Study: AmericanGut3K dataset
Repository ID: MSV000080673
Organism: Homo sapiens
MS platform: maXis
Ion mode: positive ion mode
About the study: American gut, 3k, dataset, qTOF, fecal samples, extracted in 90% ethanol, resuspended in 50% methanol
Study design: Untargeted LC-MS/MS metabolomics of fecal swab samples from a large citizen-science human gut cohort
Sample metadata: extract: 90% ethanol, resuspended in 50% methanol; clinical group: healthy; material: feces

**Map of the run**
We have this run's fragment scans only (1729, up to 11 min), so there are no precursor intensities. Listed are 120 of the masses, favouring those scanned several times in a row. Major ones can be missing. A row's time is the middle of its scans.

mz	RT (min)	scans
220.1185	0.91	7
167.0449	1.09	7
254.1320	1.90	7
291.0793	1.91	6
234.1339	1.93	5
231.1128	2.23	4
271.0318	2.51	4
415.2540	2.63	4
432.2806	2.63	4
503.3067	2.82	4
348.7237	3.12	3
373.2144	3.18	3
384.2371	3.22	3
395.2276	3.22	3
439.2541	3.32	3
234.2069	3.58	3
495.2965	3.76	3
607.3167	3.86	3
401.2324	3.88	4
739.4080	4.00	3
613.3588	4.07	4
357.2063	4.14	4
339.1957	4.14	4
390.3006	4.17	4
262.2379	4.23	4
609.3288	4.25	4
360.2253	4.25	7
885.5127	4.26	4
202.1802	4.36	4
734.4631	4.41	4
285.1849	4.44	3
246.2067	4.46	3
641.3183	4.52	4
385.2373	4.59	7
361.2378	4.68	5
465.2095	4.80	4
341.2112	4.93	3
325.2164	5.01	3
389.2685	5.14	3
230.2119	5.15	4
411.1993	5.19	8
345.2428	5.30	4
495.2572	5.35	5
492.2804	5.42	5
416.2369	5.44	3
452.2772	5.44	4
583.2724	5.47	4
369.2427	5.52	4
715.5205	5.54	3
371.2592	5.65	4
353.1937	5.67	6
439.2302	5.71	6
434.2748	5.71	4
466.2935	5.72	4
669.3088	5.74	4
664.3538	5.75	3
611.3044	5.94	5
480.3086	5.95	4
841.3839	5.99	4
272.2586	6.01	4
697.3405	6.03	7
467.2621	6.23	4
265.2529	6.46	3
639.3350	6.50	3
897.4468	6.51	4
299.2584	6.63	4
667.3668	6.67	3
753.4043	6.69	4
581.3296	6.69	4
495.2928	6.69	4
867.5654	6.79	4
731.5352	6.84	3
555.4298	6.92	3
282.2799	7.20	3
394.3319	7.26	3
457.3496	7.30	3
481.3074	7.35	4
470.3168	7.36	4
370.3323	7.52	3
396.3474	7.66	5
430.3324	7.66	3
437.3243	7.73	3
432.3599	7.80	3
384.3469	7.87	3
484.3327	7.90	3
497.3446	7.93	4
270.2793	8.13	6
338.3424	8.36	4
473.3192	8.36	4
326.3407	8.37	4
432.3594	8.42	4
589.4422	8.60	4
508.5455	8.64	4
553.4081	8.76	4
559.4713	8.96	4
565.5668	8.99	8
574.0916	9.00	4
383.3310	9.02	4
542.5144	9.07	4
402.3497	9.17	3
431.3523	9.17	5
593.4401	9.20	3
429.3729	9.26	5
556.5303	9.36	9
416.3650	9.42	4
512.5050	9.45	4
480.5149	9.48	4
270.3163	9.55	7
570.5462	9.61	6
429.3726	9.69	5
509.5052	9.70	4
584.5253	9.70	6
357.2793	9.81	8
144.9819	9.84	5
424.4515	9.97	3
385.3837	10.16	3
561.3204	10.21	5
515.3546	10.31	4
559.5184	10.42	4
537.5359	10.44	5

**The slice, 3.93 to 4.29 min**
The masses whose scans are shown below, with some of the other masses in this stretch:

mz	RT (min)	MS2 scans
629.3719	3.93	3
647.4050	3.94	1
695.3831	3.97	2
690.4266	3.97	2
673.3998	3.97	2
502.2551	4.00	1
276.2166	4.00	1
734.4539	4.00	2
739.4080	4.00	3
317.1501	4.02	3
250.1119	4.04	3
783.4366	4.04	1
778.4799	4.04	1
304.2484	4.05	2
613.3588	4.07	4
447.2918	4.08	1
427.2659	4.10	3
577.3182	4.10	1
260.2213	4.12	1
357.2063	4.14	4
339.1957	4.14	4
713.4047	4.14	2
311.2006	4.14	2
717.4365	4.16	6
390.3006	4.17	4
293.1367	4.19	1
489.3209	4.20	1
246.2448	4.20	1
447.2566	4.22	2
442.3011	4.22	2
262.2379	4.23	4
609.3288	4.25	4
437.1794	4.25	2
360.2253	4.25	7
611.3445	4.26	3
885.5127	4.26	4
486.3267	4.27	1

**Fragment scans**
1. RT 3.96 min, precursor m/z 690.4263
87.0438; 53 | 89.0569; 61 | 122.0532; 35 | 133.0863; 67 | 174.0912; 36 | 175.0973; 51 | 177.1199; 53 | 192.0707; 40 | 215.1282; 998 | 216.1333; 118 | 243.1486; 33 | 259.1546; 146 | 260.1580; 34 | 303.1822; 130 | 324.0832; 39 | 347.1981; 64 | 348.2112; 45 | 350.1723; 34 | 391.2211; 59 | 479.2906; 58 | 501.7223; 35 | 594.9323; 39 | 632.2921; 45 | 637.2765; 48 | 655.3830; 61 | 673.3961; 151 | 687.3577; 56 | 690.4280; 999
Losses from the precursor: NH3 to 673.3961. Ion C31H64NO15+, likely [M+NH4]+ of C31H60O15; structure open. A better scan would help confirm this.
Ranked candidates for C31H60O15 [M+NH4]+: O=C(O)CCCCCCCC(=O)OCCOCCOCCOCCOCCOCCOCCOCCOCCOCCOCCO (in silico) (0.16); something else (0.84)

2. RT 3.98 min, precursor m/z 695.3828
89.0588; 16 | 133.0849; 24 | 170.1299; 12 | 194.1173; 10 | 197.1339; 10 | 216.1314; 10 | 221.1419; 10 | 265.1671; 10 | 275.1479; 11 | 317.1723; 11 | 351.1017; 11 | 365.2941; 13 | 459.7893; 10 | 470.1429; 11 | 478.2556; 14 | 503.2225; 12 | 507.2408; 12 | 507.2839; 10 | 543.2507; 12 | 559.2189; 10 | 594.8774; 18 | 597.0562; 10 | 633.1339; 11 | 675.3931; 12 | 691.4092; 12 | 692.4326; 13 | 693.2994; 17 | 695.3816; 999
Elutes with scan 1, and together they fit one molecule, C31H60O15, as [M+NH4]+ there and [M+Na]+ here. That would make the ion C31H60NaO15+.

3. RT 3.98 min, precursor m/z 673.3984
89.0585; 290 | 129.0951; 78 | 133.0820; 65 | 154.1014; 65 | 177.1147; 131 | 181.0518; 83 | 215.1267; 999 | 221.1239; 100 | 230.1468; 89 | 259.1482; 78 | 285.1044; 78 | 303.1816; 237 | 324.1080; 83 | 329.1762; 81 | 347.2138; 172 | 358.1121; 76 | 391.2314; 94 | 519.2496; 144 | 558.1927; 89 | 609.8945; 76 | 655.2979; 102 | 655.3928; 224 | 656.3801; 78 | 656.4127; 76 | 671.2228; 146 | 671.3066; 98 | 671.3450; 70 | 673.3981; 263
Elutes with scan 1, and together they fit one molecule, C31H60O15, as [M+NH4]+ there and [M+H]+ here. That would make the ion C31H61O15+.
Ranked candidates for C31H60O15 [M+H]+: C#CCOCCOCCOCCOCCOCCOCCOCCOCCOCCOCCOCCOCCOCCOCCO (0.10); something else (0.90)

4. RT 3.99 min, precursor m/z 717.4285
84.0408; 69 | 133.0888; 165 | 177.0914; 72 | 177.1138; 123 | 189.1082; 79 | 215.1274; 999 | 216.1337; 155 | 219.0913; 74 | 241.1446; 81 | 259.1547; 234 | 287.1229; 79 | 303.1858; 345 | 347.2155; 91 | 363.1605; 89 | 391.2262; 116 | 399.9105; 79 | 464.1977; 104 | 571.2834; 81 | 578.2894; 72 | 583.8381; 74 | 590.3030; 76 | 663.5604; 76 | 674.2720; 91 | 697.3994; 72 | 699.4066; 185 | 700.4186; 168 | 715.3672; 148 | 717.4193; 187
Best ion formula, uncertain: C33H65O16+. A better scan would help confirm this.

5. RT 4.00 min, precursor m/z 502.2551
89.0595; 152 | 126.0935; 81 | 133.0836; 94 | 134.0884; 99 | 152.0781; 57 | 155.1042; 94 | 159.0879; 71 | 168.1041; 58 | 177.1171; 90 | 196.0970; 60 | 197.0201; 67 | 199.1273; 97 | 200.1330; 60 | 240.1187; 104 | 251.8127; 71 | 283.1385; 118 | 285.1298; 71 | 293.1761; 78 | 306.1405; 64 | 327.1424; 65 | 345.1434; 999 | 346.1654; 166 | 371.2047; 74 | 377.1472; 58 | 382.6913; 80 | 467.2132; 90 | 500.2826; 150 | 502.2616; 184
By mass alone: 89.0595 C4H9O2+.

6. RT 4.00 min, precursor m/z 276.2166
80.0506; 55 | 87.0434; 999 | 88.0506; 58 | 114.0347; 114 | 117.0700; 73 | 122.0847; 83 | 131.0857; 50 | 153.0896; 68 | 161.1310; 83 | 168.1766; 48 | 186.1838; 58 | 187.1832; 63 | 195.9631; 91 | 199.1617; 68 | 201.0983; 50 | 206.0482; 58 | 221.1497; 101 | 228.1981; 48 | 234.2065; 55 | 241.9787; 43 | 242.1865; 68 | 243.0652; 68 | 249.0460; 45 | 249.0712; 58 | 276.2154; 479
By mass alone: 87.0434 C4H7O2+. Ranked ion formulas (unconfirmed): C14H30NO4+ 0.22.

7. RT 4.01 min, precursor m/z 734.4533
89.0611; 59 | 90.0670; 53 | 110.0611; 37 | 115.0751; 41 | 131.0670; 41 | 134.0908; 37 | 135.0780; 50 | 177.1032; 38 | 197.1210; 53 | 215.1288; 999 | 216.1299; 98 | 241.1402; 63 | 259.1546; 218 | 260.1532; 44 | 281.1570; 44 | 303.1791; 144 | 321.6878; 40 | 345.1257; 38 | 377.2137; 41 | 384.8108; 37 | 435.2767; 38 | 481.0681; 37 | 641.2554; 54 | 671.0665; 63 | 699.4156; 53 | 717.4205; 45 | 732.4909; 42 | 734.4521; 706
Composition C33H68NO16+; not identified further. A better scan would help confirm this.

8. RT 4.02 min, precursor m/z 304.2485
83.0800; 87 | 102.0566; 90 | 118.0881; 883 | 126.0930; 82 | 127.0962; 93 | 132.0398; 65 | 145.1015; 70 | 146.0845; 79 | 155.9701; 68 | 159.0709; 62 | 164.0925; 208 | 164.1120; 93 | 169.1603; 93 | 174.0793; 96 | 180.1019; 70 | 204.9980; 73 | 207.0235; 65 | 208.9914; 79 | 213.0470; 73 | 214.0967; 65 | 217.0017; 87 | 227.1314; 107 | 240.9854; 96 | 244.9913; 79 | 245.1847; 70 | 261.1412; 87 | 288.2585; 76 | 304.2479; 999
Best ion formula, uncertain: C16H34NO4+. A better scan would help confirm this.

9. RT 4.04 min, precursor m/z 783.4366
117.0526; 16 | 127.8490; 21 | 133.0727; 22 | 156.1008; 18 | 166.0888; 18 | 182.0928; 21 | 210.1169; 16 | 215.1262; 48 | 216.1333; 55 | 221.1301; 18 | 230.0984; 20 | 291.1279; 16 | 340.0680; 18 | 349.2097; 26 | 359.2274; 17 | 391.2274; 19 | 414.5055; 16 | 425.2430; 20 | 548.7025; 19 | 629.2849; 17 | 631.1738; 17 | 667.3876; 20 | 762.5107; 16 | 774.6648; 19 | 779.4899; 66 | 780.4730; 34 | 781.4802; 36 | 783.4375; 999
Composition C35H68NaO17+; not identified further. This ion alone may not settle the call.

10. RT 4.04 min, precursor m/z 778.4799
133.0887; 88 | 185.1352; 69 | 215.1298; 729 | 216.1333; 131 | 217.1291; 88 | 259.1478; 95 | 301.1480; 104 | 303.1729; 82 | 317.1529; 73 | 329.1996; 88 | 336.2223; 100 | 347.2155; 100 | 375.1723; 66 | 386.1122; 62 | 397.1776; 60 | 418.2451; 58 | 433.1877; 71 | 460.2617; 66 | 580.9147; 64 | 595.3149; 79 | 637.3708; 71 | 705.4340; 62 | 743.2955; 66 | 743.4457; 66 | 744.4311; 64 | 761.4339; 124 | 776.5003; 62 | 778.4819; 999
Composition C35H72NO17+; not identified further. A better scan would help confirm this.

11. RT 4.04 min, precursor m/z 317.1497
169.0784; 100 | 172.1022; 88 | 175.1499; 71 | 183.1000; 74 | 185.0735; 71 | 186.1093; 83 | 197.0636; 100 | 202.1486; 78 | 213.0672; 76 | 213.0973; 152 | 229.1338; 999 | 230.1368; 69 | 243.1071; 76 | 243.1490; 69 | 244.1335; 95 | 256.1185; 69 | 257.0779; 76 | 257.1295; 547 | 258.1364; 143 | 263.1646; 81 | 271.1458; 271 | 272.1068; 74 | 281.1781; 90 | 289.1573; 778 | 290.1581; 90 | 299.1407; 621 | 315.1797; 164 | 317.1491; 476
Losses from the precursor: C2H4O2 to 257.1295. Best ion formula, uncertain: C17H21N2O4+. A better scan would help confirm this.

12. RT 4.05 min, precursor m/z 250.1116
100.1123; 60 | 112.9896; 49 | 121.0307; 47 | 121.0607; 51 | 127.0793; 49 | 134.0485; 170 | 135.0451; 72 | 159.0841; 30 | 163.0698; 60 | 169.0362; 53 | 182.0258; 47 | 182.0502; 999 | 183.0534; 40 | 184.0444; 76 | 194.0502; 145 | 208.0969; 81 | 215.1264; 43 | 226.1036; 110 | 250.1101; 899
Ion C11H16N5S+, likely [M+H]+ of C11H15N5S; structure open. A better scan would help confirm this.
Ranked candidates for C11H15N5S [M+H]+: N-(3-methylbut-2-enyl)-2-methylsulfanyl-7H-purin-6-amine, CSc1nc(NCC=C(C)C)c2[nH]cnc2n1 (0.17); something else (0.83)

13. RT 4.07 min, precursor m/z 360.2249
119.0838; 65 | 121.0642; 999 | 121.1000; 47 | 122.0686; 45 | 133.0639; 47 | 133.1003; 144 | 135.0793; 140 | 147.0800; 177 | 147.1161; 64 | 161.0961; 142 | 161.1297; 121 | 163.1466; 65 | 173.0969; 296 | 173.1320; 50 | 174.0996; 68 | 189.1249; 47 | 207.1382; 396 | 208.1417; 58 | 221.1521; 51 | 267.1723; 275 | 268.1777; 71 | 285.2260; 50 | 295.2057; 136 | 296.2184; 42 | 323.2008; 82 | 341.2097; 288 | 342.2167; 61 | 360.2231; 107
By mass alone: 147.1161 C11H15+, 133.1003 C10H13+.

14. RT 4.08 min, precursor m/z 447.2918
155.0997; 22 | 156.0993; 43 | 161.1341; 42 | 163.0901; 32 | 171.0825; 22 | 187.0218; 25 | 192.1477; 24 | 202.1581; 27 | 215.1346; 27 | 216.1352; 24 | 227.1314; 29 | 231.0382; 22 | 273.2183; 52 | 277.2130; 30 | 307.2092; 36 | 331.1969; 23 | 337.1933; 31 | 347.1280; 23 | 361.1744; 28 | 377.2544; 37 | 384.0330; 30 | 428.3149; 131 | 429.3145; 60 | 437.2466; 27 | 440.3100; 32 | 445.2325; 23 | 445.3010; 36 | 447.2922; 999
Best ion formula, uncertain: C21H44NaO8+. This ion alone may not settle the call.

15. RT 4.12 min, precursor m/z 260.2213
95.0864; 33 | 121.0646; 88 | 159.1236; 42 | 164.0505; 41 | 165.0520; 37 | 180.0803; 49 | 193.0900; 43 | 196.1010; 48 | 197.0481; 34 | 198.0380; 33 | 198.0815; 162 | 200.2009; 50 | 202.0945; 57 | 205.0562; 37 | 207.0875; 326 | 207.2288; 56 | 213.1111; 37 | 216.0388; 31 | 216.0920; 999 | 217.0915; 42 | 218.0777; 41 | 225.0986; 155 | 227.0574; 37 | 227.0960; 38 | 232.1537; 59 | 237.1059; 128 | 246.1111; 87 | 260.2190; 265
Best ion formula, uncertain: C14H30NO3+. A better scan would help confirm this. Some main peaks are unassigned, so the spectrum may be mixed.

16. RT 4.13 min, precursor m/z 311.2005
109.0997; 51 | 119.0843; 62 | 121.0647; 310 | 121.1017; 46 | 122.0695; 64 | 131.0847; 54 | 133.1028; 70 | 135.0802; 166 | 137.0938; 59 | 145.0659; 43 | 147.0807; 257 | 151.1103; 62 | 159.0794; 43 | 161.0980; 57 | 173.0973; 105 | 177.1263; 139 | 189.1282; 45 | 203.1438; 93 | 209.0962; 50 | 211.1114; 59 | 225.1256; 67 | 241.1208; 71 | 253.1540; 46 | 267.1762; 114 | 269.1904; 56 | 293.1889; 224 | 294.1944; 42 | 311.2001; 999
Fragments: 293.1889 C21H25O+, 203.1438 C14H19O+, 177.1263 C12H17O+, 147.0807 C10H11O+, 135.0802 C9H11O+, 121.0647 C8H9O+. Composition C21H27O2+; not identified further. Likely class: Steroids and steroid derivatives. May be an in-source fragment.

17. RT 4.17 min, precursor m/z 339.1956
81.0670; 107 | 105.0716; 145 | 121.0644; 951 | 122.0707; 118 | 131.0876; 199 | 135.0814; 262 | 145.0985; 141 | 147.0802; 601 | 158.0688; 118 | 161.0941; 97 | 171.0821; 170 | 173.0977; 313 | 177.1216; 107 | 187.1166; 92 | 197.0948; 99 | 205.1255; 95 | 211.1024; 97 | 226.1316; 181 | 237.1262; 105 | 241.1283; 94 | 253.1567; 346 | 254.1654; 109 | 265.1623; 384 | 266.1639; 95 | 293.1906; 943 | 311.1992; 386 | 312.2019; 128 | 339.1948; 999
Losses from the precursor: CO to 311.1992, CH2O2 to 293.1906. Ion C22H27O3+, likely [M+H]+ of C22H26O3; structure open. Likely class: Steroids and steroid derivatives.
Ranked candidates for C22H26O3 [M+H]+: COc1ccc2c(c1)CCC1C2CCC2(C)C3(O)CCC12C=CC3=O (0.14); COc1ccc2c(c1)CCC1C2CCC2(C)C3(O)C=CC12CC(=O)C3 (0.08); COc1ccc2c(c1)CCC1C2CCC2(C)C1CCC21OC=CC1=O (0.07); CC12C=CC(=O)C=C1CCC1C2C=CC2(C)C1CCC21CCC(=O)O1 (0.05); something else (0.66)

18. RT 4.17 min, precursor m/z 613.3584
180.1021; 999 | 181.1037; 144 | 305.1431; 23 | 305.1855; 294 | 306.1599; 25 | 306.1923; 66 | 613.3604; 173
Assigned product ions: 305.1855 C17H25N2O3+, 180.1021 C10H14NO2+. Best ion formula, uncertain: C33H49N4O7+. Likely class: Tetrapyrroles and derivatives.

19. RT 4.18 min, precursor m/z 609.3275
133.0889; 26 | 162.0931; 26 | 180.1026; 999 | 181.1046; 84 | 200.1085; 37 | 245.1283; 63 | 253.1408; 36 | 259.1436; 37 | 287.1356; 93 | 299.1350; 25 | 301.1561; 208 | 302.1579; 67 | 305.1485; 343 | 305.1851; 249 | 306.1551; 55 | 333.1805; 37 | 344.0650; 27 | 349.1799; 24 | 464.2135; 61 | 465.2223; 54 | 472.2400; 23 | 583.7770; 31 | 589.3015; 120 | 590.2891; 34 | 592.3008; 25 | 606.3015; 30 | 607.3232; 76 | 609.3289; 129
Assigned product ions: 305.1851 C17H25N2O3+, 305.1485 C16H21N2O4+, 245.1283 C14H17N2O2+, 180.1026 C10H14NO2+. Best ion formula, uncertain: C33H45N4O7+. Likely class: Tetrapyrroles and derivatives.
Ranked candidates for C33H44N4O7 [M+H]+: CCC1=C(C)C(Cc2[nH]c(Cc3[nH]c(CC4NC(=O)C(C)=C4CCO)c(C)c3CCC(=O)O)c(CCC(=O)O)c2C)NC1=O (0.13); something else (0.87)

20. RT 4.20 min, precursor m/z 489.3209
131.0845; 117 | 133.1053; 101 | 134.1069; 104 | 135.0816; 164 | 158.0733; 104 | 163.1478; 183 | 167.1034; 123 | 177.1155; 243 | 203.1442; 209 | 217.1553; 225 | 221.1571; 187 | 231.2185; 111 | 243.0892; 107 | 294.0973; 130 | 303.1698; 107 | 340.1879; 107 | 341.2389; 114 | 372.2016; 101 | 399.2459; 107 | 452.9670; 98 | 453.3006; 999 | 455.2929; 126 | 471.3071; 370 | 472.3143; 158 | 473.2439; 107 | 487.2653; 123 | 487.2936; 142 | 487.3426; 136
Losses from the precursor: 2 H2O to 453.3006. Best ion formula, uncertain: C29H45O6+.

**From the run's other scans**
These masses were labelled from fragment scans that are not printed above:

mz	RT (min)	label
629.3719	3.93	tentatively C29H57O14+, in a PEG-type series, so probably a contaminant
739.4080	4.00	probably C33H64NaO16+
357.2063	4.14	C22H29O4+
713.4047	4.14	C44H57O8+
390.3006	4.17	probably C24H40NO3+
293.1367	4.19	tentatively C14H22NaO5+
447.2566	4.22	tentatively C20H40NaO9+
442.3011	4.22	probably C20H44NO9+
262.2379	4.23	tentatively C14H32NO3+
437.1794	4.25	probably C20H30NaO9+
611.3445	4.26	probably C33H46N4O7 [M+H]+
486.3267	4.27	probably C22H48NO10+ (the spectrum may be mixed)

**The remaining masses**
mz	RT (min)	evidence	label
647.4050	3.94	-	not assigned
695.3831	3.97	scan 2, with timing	probably [M+Na]+ of the molecule that gives 690.4266 (C31H60O15)
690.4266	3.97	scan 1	probably C31H60O15 [M+NH4]+
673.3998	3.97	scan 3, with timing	probably [M+H]+ of the molecule that gives 690.4266 (C31H60O15)
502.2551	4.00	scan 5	not assigned
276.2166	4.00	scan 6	not assigned
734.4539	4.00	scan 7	probably C33H68NO16+
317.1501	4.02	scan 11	tentatively C17H21N2O4+
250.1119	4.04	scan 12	probably C11H15N5S [M+H]+
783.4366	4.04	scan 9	probably C35H68NaO17+
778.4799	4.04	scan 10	probably C35H72NO17+
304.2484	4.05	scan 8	tentatively C16H34NO4+
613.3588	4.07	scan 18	tentatively C33H49N4O7+
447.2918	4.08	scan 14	tentatively C21H44NaO8+
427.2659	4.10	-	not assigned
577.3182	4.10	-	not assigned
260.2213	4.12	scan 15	tentatively C14H30NO3+ (the spectrum may be mixed)
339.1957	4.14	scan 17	probably C22H26O3 [M+H]+
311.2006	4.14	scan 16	C21H27O2+
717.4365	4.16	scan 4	tentatively C33H65O16+
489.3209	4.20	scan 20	tentatively C29H45O6+
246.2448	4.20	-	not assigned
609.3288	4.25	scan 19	tentatively C33H45N4O7+
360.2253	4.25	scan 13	not assigned
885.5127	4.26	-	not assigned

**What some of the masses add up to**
- At 3.97 min, 3 masses probably come from one molecule, C31H60O15: 690.4266 [M+NH4]+, 673.3998 [M+H]+ and 695.3831 [M+Na]+.